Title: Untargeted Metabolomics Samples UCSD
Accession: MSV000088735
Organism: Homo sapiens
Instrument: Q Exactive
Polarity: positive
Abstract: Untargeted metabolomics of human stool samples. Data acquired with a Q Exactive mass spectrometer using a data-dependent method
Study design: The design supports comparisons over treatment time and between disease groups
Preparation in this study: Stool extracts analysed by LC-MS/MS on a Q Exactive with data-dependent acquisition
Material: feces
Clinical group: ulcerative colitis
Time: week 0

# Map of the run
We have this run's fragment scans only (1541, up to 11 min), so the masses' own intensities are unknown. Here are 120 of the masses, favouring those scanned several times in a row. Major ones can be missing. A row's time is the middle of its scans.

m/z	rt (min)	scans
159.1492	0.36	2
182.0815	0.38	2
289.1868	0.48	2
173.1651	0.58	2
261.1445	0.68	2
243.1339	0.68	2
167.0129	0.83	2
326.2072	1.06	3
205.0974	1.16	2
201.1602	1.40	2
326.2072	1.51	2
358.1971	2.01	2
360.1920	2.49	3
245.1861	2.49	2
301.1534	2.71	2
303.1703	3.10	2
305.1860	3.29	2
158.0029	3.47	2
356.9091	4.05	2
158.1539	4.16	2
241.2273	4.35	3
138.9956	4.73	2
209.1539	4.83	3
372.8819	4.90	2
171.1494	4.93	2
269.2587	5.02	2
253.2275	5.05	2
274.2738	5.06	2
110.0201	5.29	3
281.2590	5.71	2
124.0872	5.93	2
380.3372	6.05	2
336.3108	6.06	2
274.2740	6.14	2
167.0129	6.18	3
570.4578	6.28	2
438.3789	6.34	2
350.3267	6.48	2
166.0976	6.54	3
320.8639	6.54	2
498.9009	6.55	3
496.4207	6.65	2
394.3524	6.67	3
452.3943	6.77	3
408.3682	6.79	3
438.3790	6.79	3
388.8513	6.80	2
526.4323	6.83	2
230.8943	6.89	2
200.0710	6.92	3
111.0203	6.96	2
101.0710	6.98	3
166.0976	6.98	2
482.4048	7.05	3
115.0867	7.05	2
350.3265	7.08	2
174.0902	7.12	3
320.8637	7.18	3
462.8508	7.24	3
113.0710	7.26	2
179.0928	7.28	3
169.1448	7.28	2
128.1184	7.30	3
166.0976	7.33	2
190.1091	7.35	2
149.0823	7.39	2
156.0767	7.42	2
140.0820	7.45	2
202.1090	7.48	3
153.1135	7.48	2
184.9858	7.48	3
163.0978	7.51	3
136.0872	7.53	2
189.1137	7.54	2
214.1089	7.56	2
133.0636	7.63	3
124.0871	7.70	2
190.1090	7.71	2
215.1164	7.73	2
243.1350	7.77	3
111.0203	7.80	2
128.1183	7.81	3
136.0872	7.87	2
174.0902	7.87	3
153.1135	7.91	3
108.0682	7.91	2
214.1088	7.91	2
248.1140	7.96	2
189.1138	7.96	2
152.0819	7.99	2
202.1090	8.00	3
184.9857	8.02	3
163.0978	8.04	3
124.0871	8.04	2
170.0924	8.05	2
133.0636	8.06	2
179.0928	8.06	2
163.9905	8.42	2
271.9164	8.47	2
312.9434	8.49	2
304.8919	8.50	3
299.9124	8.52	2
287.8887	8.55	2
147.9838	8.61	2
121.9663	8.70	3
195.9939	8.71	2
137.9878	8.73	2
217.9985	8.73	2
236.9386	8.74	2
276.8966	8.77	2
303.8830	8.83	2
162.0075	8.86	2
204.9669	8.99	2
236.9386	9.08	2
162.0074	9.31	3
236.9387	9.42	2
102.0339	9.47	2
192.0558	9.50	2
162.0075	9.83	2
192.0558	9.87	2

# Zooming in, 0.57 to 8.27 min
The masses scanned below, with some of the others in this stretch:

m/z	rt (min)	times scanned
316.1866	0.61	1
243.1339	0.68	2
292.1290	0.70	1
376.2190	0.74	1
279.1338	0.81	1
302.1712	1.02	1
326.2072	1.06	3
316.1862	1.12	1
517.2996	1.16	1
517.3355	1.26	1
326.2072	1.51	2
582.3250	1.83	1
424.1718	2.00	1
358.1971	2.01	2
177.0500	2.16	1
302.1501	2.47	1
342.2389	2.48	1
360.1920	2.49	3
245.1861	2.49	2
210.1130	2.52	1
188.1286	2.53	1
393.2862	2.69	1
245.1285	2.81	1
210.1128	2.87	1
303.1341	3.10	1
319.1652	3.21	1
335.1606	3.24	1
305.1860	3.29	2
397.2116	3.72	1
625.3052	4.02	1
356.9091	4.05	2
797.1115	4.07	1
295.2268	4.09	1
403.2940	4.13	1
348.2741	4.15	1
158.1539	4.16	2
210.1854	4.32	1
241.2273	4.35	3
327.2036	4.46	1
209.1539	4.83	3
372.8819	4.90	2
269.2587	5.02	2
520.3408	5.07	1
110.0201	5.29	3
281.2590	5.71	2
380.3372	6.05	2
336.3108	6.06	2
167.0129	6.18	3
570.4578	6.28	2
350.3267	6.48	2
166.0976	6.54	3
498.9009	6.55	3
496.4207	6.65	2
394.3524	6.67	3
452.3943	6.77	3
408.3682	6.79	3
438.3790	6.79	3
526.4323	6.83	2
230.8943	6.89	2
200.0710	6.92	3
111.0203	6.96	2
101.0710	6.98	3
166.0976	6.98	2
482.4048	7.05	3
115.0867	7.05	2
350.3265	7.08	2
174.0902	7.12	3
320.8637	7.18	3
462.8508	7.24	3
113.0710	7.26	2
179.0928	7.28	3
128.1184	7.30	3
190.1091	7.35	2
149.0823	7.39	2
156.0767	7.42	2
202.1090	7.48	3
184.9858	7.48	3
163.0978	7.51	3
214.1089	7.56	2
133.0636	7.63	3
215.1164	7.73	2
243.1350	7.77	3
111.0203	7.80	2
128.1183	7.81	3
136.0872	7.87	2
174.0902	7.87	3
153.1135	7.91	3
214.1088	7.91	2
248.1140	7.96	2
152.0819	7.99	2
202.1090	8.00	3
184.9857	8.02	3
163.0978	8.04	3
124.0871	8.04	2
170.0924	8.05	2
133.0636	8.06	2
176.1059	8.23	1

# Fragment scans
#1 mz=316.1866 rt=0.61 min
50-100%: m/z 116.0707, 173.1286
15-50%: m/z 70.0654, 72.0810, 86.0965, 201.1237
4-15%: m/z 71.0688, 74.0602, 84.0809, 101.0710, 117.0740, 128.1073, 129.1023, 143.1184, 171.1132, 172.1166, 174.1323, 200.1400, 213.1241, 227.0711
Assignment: [M+H]+ of C14H25N3O5; a weak lead is Thr-Val-Pro, CC(C)C(NC(=O)C(N)C(C)O)C(=O)N1CCCC1C(=O)O or something close to it.
Peak assignments: 70.0654 = C4H8N+; 72.0810 = C4H10N+; 74.0602 = C3H8NO+; 84.0809 = C5H10N+; 86.0965 = C5H12N+; 101.0710 = C4H9N2O+; 116.0707 = C5H10NO2+; 128.1073 = C7H14NO+; 129.1023 = C6H13N2O+; 143.1184 = C7H15N2O+; 171.1132 = C8H15N2O2+; 173.1286 = C8H17N2O2+; 200.1400 = C9H18N3O2+; 201.1237 = C9H17N2O3+; 213.1241 = C10H17N2O3+
Candidates for C14H25N3O5 [M+H]+, with the chance of each: 24% Thr-Val-Pro, CC(C)C(NC(=O)C(N)C(C)O)C(=O)N1CCCC1C(=O)O; 9% Val-Thr-Pro, CC(C)C(N)C(=O)NC(C(=O)N1CCCC1C(=O)O)C(C)O; 67% none of these

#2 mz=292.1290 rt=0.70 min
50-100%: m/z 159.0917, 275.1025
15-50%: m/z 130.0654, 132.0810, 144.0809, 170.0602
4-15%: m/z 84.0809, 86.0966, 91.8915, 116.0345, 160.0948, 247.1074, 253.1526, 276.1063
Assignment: Likely Trp-Ser, NC(Cc1c[nH]c2ccccc12)C(=O)NC(CO)C(=O)O or a close isomer (C14H17N3O4, [M+H]+).
Peak assignments: 84.0809 = C5H10N+; 86.0966 = C5H12N+; 116.0345 = C4H6NO3+; 130.0654 = C9H8N+; 132.0810 = C9H10N+; 144.0809 = C10H10N+; 159.0917 = C10H11N2+; 170.0602 = C11H8NO+; 247.1074 = C13H15N2O3+ loss of CH3NO; 275.1025 = C14H15N2O4+ loss of NH3

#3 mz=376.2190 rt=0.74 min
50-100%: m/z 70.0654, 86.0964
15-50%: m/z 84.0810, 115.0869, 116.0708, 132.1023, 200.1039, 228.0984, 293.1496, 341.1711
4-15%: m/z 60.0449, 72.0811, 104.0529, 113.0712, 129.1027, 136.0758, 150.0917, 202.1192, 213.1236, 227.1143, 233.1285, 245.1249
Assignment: Tentative composition C15H30N5O6+.
Peak assignments: 60.0449 = C2H6NO+; 70.0654 = C4H8N+; 72.0811 = C4H10N+; 84.0810 = C5H10N+; 86.0964 = C5H12N+; 113.0712 = C5H9N2O+; 115.0869 = C5H11N2O+; 116.0708 = C5H10NO2+; 129.1027 = C6H13N2O+; 132.1023 = C6H14NO2+; 136.0758 = C8H10NO+; 150.0917 = C9H12NO+; 200.1039 = C8H14N3O3+; 202.1192 = C8H16N3O3+; 213.1236 = C10H17N2O3+; 227.1143 = C9H15N4O3+; 228.0984 = C9H14N3O4+; 233.1285 = C13H17N2O2+; 245.1249 = C9H17N4O4+

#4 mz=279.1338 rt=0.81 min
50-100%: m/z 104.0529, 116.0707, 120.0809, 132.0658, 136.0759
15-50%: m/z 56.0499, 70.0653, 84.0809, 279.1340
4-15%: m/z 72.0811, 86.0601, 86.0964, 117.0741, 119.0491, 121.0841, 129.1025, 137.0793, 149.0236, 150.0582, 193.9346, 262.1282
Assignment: [M+H]+ of C14H18N2O4; a weak lead is NC(Cc1ccccc1)C(=O)N1CC(O)CC1C(=O)O or something close to it. Class: Carboxylic acids and derivatives.
Peak assignments: 56.0499 = C3H6N+; 70.0653 = C4H8N+; 72.0811 = C4H10N+; 84.0809 = C5H10N+; 86.0601 = C4H8NO+; 86.0964 = C5H12N+; 116.0707 = C5H10NO2+; 119.0491 = C8H7O+; 120.0809 = C8H10N+; 129.1025 = C6H13N2O+; 132.0658 = C5H10NO3+; 136.0759 = C8H10NO+; 149.0236 = C8H5O3+; 279.1340 = C14H19N2O4+ (precursor)

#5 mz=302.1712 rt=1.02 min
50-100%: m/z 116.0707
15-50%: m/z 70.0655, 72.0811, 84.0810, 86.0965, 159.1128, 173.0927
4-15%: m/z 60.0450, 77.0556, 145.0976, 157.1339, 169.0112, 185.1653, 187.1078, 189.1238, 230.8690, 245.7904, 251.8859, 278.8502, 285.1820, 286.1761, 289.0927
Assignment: [M+H]+ of C13H23N3O5; a weak lead is Ser-Val-Pro, CC(C)C(NC(=O)C(N)CO)C(=O)N1CCCC1C(=O)O or something close to it.
Peak assignments: 60.0450 = C2H6NO+; 70.0655 = C4H8N+; 72.0811 = C4H10N+; 84.0810 = C5H10N+; 86.0965 = C5H12N+; 116.0707 = C5H10NO2+; 145.0976 = C6H13N2O2+; 157.1339 = C8H17N2O+; 159.1128 = C7H15N2O2+; 173.0927 = C7H13N2O3+; 185.1653 = C10H21N2O+; 187.1078 = C8H15N2O3+; 189.1238 = C8H17N2O3+

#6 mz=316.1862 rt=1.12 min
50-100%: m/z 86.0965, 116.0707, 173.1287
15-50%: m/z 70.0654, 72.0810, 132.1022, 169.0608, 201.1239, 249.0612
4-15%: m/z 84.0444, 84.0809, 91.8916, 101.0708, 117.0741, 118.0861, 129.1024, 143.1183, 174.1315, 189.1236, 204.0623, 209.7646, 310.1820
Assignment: Ion C14H26N3O5+, likely [M+H]+ of C14H25N3O5; structure open. This scan alone may not settle the call.
Peak assignments: 70.0654 = C4H8N+; 72.0810 = C4H10N+; 84.0444 = C4H6NO+; 84.0809 = C5H10N+; 86.0965 = C5H12N+; 101.0708 = C4H9N2O+; 116.0707 = C5H10NO2+; 118.0861 = C5H12NO2+; 129.1024 = C6H13N2O+; 132.1022 = C6H14NO2+; 143.1183 = C7H15N2O+; 169.0608 = C7H9N2O3+; 173.1287 = C8H17N2O2+; 189.1236 = C8H17N2O3+; 201.1239 = C9H17N2O3+; 204.0623 = C6H10N3O5+

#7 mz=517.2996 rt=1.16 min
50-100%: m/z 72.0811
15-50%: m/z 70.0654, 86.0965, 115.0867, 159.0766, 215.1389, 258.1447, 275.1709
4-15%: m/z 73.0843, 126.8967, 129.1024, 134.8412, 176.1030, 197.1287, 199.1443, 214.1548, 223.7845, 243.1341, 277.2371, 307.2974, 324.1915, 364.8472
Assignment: By mass alone: 159.0766 C6H11N2O3+, 129.1024 C6H13N2O+, 115.0867 C5H11N2O+, 86.0965 C5H12N+, 72.0811 C4H10N+, 70.0654 C4H8N+.

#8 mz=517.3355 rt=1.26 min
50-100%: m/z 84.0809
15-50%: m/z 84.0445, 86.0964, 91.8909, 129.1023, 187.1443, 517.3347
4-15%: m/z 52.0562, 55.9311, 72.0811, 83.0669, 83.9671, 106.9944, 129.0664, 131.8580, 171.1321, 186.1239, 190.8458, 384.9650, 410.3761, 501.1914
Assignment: By mass alone: 129.1023 C6H13N2O+, 129.0664 C5H9N2O2+, 86.0964 C5H12N+, 84.0809 C5H10N+, 84.0445 C4H6NO+, 72.0811 C4H10N+.

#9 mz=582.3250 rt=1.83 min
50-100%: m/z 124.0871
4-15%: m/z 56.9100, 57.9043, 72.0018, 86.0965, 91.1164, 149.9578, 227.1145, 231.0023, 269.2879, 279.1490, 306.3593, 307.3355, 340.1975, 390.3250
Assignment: By mass alone: 124.0871 C6H10N3+, 86.0965 C5H12N+.

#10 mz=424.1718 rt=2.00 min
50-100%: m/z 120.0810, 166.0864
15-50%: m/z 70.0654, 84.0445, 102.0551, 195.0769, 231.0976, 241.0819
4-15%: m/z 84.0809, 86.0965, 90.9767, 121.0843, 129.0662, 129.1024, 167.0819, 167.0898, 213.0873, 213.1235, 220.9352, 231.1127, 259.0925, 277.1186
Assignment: [M+H]+ of C19H25N3O8; a weak lead is Glu-Glu-Phe, NC(CCC(=O)O)C(=O)NC(CCC(=O)O)C(=O)NC(Cc1ccccc1)C(=O)O or something close to it.
Peak assignments: 70.0654 = C4H8N+; 84.0445 = C4H6NO+; 84.0809 = C5H10N+; 86.0965 = C5H12N+; 102.0551 = C4H8NO2+; 120.0810 = C8H10N+; 129.0662 = C5H9N2O2+; 129.1024 = C6H13N2O+; 166.0864 = C9H12NO2+; 167.0819 = C8H11N2O2+; 195.0769 = C9H11N2O3+; 213.0873 = C9H13N2O4+; 213.1235 = C10H17N2O3+; 231.0976 = C9H15N2O5+; 231.1127 = C13H15N2O2+; 241.0819 = C10H13N2O5+; 259.0925 = C10H15N2O6+; 277.1186 = C14H17N2O4+

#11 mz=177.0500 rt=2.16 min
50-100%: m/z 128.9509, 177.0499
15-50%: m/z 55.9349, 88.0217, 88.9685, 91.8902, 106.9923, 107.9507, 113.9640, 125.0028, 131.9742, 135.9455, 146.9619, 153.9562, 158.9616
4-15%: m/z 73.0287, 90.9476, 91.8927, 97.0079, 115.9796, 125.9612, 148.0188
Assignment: By mass alone: 73.0287 C3H5O2+.

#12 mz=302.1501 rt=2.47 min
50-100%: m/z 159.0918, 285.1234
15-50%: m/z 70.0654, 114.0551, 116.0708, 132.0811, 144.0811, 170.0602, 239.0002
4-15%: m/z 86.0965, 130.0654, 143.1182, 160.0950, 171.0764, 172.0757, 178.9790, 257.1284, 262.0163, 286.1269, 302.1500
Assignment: Formula C16H19N3O3, ion [M+H]+. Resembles trp-pro (C1CCC(C(=O)O)N1C(=O)C(N)Cc1c[nH]c2ccccc12) but not peak for peak; possibly an isomer.
Peak assignments: 132.0811 = C9H10N+; 144.0811 = C10H10N+; 159.0918 = C10H11N2+; 170.0602 = C11H8NO+; 257.1284 = C15H17N2O2+ loss of CH3NO; 285.1234 = C16H17N2O3+ loss of NH3; 302.1500 = C16H20N3O3+ (precursor)

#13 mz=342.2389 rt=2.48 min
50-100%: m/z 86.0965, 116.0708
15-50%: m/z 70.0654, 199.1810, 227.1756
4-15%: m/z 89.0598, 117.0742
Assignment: [M+H]+ of C17H31N3O4; a weak lead is Ile-Ile-Pro, CCC(C)C(N)C(=O)NC(C(=O)N1CCCC1C(=O)O)C(C)CC or something close to it.
Peak assignments: 70.0654 = C4H8N+; 86.0965 = C5H12N+; 116.0708 = C5H10NO2+; 199.1810 = C11H23N2O+; 227.1756 = C12H23N2O2+
Candidates for C17H31N3O4 [M+H]+, with the chance of each: 25% Ile-Ile-Pro, CCC(C)C(N)C(=O)NC(C(=O)N1CCCC1C(=O)O)C(C)CC; 8% Ile-Leu-Pro, CCC(C)C(N)C(=O)NC(CC(C)C)C(=O)N1CCCC1C(=O)O; 5% Leu-Ile-Pro, CCC(C)C(NC(=O)C(N)CC(C)C)C(=O)N1CCCC1C(=O)O; 5% Leu-Leu-Pro, CC(C)CC(N)C(=O)NC(CC(C)C)C(=O)N1CCCC1C(=O)O; 57% none of these

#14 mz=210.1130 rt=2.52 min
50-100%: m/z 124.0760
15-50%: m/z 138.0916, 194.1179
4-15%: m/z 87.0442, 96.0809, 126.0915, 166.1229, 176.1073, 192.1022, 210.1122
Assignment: Ion C11H16NO3+, likely [M+H]+ of C11H15NO3; structure open.
Peak assignments: 87.0442 = C4H7O2+; 96.0809 = C6H10N+; 124.0760 = C7H10NO+ loss of C4H6O2; 126.0915 = C7H12NO+ loss of C4H4O2; 138.0916 = C8H12NO+ loss of C3H4O2; 166.1229 = C10H16NO+ loss of CO2; 192.1022 = C11H14NO2+ loss of H2O; 210.1122 = C11H16NO3+ (precursor)

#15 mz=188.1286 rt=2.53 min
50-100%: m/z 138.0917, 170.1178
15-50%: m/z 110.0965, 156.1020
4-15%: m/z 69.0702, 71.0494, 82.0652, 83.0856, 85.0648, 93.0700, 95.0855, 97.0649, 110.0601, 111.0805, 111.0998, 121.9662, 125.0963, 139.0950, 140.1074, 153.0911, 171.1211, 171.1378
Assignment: Ion C9H18NO3+, likely [M+H]+ of C9H17NO3; structure open.
Peak assignments: 69.0702 = C5H9+; 71.0494 = C4H7O+; 82.0652 = C5H8N+; 83.0856 = C6H11+; 85.0648 = C5H9O+; 93.0700 = C7H9+; 95.0855 = C7H11+ loss of C2H7NO3; 97.0649 = C6H9O+ loss of C3H9NO2; 110.0601 = C6H8NO+; 110.0965 = C7H12N+ loss of C2H6O3; 111.0805 = C7H11O+ loss of C2H7NO2; 125.0963 = C8H13O+ loss of CH5NO2; 138.0917 = C8H12NO+; 140.1074 = C8H14NO+ loss of CH4O2; 153.0911 = C9H13O2+ loss of H2O + NH3; 156.1020 = C8H14NO2+ loss of CH4O; 170.1178 = C9H16NO2+ loss of H2O

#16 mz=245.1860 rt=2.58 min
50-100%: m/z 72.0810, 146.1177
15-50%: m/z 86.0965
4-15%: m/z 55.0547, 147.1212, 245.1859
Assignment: Ion C12H25N2O3+, likely [M+H]+ of C12H24N2O3; structure open. Class: Carboxylic acids and derivatives.
Peak assignments: 55.0547 = C4H7+; 72.0810 = C4H10N+; 86.0965 = C5H12N+; 146.1177 = C7H16NO2+ loss of C5H9NO; 245.1859 = C12H25N2O3+ (precursor)

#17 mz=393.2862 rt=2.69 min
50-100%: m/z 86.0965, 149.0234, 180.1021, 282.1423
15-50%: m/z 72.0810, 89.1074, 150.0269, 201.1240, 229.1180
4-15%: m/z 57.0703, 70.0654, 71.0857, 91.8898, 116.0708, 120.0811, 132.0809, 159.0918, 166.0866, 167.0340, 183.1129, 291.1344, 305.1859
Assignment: By mass alone: 166.0866 C9H12NO2+, 159.0918 C10H11N2+, 132.0809 C9H10N+, 120.0811 C8H10N+, 116.0708 C5H10NO2+, 89.1074 C4H13N2+, 86.0965 C5H12N+, 72.0810 C4H10N+, 71.0857 C5H11+, 70.0654 C4H8N+, 57.0703 C4H9+.

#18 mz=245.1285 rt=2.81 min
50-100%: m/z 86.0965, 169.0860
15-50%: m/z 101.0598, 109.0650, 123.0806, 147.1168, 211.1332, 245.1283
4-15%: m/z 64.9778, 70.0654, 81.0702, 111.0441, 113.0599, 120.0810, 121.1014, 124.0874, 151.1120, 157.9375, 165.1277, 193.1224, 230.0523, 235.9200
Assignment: Ion C14H17N2O2+, likely [M+H]+ of C14H16N2O2; structure open.
Peak assignments: 70.0654 = C4H8N+; 81.0702 = C6H9+; 86.0965 = C5H12N+; 101.0598 = C5H9O2+; 109.0650 = C7H9O+; 111.0441 = C6H7O2+; 113.0599 = C6H9O2+; 120.0810 = C8H10N+; 121.1014 = C9H13+; 123.0806 = C8H11O+; 147.1168 = C11H15+ loss of C3H2N2O2; 151.1120 = C10H15O+ loss of C4H2N2O; 245.1283 = C14H17N2O2+ (precursor)

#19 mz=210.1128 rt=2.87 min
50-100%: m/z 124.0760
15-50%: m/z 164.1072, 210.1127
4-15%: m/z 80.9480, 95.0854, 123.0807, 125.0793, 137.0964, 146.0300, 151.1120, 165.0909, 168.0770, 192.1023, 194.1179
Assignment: Ion C11H16NO3+, likely [M+H]+ of C11H15NO3; structure open.
Peak assignments: 95.0854 = C7H11+; 123.0807 = C8H11O+ loss of C3H5NO2; 124.0760 = C7H10NO+ loss of C4H6O2; 137.0964 = C9H13O+ loss of C2H3NO2; 151.1120 = C10H15O+ loss of CHNO2; 164.1072 = C10H14NO+ loss of CH2O2; 165.0909 = C10H13O2+ loss of CH3NO; 192.1023 = C11H14NO2+ loss of H2O; 210.1127 = C11H16NO3+ (precursor)

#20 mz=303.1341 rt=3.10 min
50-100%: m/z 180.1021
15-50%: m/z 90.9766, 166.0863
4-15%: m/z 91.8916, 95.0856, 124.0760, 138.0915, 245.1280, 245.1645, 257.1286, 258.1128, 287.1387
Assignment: Tentative composition C16H19N2O4+.
Peak assignments: 95.0856 = C7H11+; 124.0760 = C7H10NO+; 138.0915 = C8H12NO+; 166.0863 = C9H12NO2+; 180.1021 = C10H14NO2+; 245.1280 = C14H17N2O2+ loss of C2H2O2; 257.1286 = C15H17N2O2+ loss of CH2O2; 258.1128 = C15H16NO3+ loss of CH3NO

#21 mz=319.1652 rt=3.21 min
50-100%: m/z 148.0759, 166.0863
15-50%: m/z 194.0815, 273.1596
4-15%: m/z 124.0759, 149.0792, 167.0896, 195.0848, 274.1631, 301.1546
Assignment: Ion C17H23N2O4+, likely [M+H]+ of C17H22N2O4; structure open.
Peak assignments: 124.0759 = C7H10NO+; 148.0759 = C9H10NO+; 166.0863 = C9H12NO2+; 194.0815 = C10H12NO3+; 273.1596 = C16H21N2O2+ loss of CH2O2; 301.1546 = C17H21N2O3+ loss of H2O

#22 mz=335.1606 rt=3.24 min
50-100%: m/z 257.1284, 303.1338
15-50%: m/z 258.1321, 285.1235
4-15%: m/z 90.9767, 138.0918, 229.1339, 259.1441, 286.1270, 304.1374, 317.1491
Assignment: Ion C17H23N2O5+, likely [M+H]+ of C17H22N2O5; structure open.
Peak assignments: 138.0918 = C8H12NO+; 229.1339 = C14H17N2O+; 257.1284 = C15H17N2O2+ loss of C2H6O3; 259.1441 = C15H19N2O2+ loss of C2H4O3; 285.1235 = C16H17N2O3+; 303.1338 = C16H19N2O4+ loss of CH4O; 317.1491 = C17H21N2O4+ loss of H2O

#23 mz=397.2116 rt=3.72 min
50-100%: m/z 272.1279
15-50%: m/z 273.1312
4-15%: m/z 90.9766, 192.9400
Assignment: Ranked ion formulas (unconfirmed): C23H29N2O4+, score 0.17.

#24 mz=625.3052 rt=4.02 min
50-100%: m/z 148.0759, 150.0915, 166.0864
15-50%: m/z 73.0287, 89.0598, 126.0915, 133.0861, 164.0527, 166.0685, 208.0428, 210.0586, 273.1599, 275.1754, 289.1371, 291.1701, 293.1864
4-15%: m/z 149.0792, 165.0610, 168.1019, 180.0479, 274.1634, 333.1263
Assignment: Ion C33H45N4O6S+, likely [M+H]+ of C33H44N4O6S; structure open. Class: Tetrapyrroles and derivatives.
Peak assignments: 73.0287 = C3H5O2+; 126.0915 = C7H12NO+; 148.0759 = C9H10NO+; 150.0915 = C9H12NO+; 164.0527 = C9H10NS+; 166.0685 = C9H12NS+; 166.0864 = C9H12NO2+; 168.1019 = C9H14NO2+; 180.0479 = C9H10NOS+; 208.0428 = C10H10NO2S+; 210.0586 = C10H12NO2S+; 273.1599 = C16H21N2O2+; 275.1754 = C16H23N2O2+; 289.1371 = C16H21N2OS+; 291.1701 = C16H23N2O3+; 293.1864 = C16H25N2O3+

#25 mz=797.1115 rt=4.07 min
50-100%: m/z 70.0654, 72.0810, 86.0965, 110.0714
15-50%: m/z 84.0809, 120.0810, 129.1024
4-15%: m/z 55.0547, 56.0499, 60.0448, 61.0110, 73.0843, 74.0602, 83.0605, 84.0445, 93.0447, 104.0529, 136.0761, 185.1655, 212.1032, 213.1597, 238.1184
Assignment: By mass alone: 136.0761 C8H10NO+, 129.1024 C6H13N2O+, 120.0810 C8H10N+, 110.0714 C5H8N3+, 93.0447 C5H5N2+, 86.0965 C5H12N+, 84.0809 C5H10N+, 84.0445 C4H6NO+, 83.0605 C4H7N2+, 74.0602 C3H8NO+, 72.0810 C4H10N+, 70.0654 C4H8N+, 60.0448 C2H6NO+, 56.0499 C3H6N+, 55.0547 C4H7+.

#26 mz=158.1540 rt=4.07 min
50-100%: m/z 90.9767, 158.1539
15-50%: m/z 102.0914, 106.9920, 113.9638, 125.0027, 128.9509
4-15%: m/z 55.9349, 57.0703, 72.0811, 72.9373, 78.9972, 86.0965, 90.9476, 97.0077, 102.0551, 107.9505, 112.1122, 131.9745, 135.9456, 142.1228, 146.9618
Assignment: The ion is C9H20NO+. Much of the strong signal is not assigned to this ion.

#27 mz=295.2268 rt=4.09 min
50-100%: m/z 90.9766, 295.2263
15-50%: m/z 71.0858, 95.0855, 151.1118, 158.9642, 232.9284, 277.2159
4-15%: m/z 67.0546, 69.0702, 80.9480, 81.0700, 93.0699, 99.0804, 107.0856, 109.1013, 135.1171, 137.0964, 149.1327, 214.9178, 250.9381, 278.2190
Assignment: Ion C18H31O3+, likely [M+H]+ of C18H30O3; structure open.

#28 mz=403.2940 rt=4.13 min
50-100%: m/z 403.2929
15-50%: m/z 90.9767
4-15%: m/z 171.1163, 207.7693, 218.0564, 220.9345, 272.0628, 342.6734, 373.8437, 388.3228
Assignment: Tentative composition C22H40N2NaO3+. Another ion of the same compound would help confirm this.

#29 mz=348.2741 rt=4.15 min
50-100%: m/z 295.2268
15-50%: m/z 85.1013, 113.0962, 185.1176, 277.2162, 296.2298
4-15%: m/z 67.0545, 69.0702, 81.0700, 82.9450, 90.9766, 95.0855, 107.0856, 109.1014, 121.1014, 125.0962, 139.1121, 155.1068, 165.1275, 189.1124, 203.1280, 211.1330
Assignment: Tentatively the lipid FA 18:1;O3 (C18H34O5, [M+NH4]+).
Peak assignments: 67.0545 = C5H7+; 69.0702 = C5H9+; 81.0700 = C6H9+; 85.1013 = C6H13+; 95.0855 = C7H11+; 107.0856 = C8H11+; 109.1014 = C8H13+; 113.0962 = C7H13O+; 121.1014 = C9H13+; 125.0962 = C8H13O+; 139.1121 = C9H15O+; 155.1068 = C9H15O2+; 165.1275 = C11H17O+; 185.1176 = C10H17O3+; 189.1124 = C9H17O4+; 203.1280 = C10H19O4+; 277.2162 = C18H29O2+; 295.2268 = C18H31O3+ loss of 2 H2O + NH3

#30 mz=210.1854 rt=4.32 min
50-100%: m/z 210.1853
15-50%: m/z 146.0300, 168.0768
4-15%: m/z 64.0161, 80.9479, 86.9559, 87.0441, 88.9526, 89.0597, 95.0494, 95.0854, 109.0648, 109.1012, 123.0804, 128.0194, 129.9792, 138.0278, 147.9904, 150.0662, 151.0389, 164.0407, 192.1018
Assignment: Tentative composition C13H24NO+. Another ion of the same compound would help confirm this.

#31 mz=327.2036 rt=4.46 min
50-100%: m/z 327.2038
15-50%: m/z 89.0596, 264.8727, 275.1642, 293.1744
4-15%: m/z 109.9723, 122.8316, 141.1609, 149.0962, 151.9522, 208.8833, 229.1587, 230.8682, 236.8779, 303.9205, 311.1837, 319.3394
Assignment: By mass alone: 149.0962 C10H13O+, 89.0596 C4H9O2+.

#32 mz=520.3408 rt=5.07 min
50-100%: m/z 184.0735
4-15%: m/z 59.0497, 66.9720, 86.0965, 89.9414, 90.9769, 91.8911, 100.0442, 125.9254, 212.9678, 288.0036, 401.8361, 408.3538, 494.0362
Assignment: Probably LPC 18:2, C26H50NO7P, as [M+H]+.
Peak assignments: 59.0497 = C3H7O+; 86.0965 = C5H12N+; 184.0735 = C5H15NO4P+

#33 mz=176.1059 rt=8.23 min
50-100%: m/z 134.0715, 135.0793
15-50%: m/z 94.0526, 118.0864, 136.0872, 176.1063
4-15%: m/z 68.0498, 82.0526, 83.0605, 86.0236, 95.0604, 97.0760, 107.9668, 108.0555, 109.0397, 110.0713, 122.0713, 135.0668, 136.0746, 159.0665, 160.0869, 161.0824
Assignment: By mass alone: 161.0824 C8H9N4+, 160.0869 C9H10N3+, 136.0872 C7H10N3+, 135.0668 C6H7N4+, 134.0715 C7H8N3+, 122.0713 C6H8N3+, 110.0713 C5H8N3+, 108.0555 C5H6N3+, 68.0498 C4H6N+.

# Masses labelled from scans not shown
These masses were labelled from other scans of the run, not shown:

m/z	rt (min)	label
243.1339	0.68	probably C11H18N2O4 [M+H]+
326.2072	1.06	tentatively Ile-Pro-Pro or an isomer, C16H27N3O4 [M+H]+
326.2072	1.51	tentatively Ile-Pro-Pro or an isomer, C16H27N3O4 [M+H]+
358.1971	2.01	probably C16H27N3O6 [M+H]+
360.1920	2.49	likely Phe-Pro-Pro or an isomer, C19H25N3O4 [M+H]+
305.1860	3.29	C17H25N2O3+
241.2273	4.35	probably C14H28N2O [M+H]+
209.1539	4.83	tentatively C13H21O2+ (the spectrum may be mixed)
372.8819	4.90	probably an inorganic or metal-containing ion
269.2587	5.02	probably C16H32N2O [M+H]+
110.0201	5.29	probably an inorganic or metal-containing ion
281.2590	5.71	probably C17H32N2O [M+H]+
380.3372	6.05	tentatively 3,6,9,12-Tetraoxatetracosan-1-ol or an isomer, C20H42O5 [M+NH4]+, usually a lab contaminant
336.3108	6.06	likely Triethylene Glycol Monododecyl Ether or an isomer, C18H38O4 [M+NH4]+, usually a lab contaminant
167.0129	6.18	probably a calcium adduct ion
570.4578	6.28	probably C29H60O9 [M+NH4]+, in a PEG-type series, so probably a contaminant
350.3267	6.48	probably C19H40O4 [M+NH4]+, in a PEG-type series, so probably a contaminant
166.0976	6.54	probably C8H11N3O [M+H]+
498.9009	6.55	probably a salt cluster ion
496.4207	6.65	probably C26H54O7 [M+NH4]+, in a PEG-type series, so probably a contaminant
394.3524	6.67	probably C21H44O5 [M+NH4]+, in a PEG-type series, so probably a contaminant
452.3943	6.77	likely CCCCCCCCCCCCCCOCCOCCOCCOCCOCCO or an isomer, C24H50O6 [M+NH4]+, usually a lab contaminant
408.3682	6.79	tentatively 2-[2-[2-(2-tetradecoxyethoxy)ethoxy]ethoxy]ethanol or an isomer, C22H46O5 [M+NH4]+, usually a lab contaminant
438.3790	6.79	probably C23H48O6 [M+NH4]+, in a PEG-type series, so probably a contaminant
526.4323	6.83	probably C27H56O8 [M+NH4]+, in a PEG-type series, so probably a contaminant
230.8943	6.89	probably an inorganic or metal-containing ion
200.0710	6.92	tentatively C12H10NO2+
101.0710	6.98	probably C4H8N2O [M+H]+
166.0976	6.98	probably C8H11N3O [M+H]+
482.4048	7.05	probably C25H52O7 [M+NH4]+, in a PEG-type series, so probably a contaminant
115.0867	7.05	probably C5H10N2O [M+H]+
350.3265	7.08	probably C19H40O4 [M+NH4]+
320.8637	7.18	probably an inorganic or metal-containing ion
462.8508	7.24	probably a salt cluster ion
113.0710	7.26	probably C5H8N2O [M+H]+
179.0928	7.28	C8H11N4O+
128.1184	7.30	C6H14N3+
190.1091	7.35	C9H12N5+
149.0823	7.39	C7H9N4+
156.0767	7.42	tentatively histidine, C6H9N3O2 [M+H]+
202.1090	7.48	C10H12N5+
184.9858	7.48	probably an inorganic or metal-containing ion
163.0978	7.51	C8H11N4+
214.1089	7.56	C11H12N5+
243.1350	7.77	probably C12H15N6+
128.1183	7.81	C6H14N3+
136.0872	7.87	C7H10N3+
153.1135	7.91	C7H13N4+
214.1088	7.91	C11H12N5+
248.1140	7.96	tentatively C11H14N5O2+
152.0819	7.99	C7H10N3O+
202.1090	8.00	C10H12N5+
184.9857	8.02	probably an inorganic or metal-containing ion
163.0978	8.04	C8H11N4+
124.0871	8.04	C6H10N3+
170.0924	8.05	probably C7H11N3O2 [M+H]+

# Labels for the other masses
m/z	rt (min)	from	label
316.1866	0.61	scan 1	tentatively Thr-Val-Pro or an isomer, C14H25N3O5 [M+H]+
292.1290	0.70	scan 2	likely Trp-Ser or an isomer, C14H17N3O4 [M+H]+
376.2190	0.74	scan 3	tentatively C15H30N5O6+
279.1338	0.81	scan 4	tentatively NC(Cc1ccccc1)C(=O)N1CC(O)CC1C(=O)O or an isomer, C14H18N2O4 [M+H]+
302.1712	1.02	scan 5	tentatively Ser-Val-Pro or an isomer, C13H23N3O5 [M+H]+
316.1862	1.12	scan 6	probably C14H25N3O5 [M+H]+
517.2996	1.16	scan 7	unknown
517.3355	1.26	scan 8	unknown
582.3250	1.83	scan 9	unknown
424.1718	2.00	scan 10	tentatively Glu-Glu-Phe or an isomer, C19H25N3O8 [M+H]+
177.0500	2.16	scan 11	unknown
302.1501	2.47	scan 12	tentatively trp-pro or an isomer, C16H19N3O3 [M+H]+
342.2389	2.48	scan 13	tentatively Ile-Ile-Pro or an isomer, C17H31N3O4 [M+H]+
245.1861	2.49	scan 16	probably C12H24N2O3 [M+H]+
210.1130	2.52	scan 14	probably C11H15NO3 [M+H]+
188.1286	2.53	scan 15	probably C9H17NO3 [M+H]+
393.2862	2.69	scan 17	unknown
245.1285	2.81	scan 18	probably C14H16N2O2 [M+H]+
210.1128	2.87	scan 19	probably C11H15NO3 [M+H]+
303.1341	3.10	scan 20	tentatively C16H19N2O4+
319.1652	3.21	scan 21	probably C17H22N2O4 [M+H]+
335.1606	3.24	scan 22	probably C17H22N2O5 [M+H]+
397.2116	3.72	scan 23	unknown
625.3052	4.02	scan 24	probably C33H44N4O6S [M+H]+
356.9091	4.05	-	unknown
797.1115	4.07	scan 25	unknown
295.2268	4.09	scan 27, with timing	probably [M+H-2H2O]+ of the molecule that gives 348.2741 (tentatively FA 18:1;O3)
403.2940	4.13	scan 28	tentatively C22H40N2NaO3+
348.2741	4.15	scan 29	tentatively FA 18:1;O3, C18H34O5 [M+NH4]+
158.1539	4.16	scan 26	probably C9H20NO+ (the spectrum may be mixed)
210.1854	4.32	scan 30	tentatively C13H24NO+
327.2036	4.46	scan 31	unknown
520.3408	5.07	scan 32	likely LPC 18:2, C26H50NO7P [M+H]+
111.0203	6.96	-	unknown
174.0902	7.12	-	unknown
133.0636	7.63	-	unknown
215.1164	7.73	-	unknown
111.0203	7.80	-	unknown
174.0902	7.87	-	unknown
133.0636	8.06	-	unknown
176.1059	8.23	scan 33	unknown

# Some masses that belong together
- At 4.15 min, 2 masses probably come from one molecule, tentatively FA 18:1;O3 (C18H34O5): 348.2741 [M+NH4]+ and 295.2268 [M+H-2H2O]+.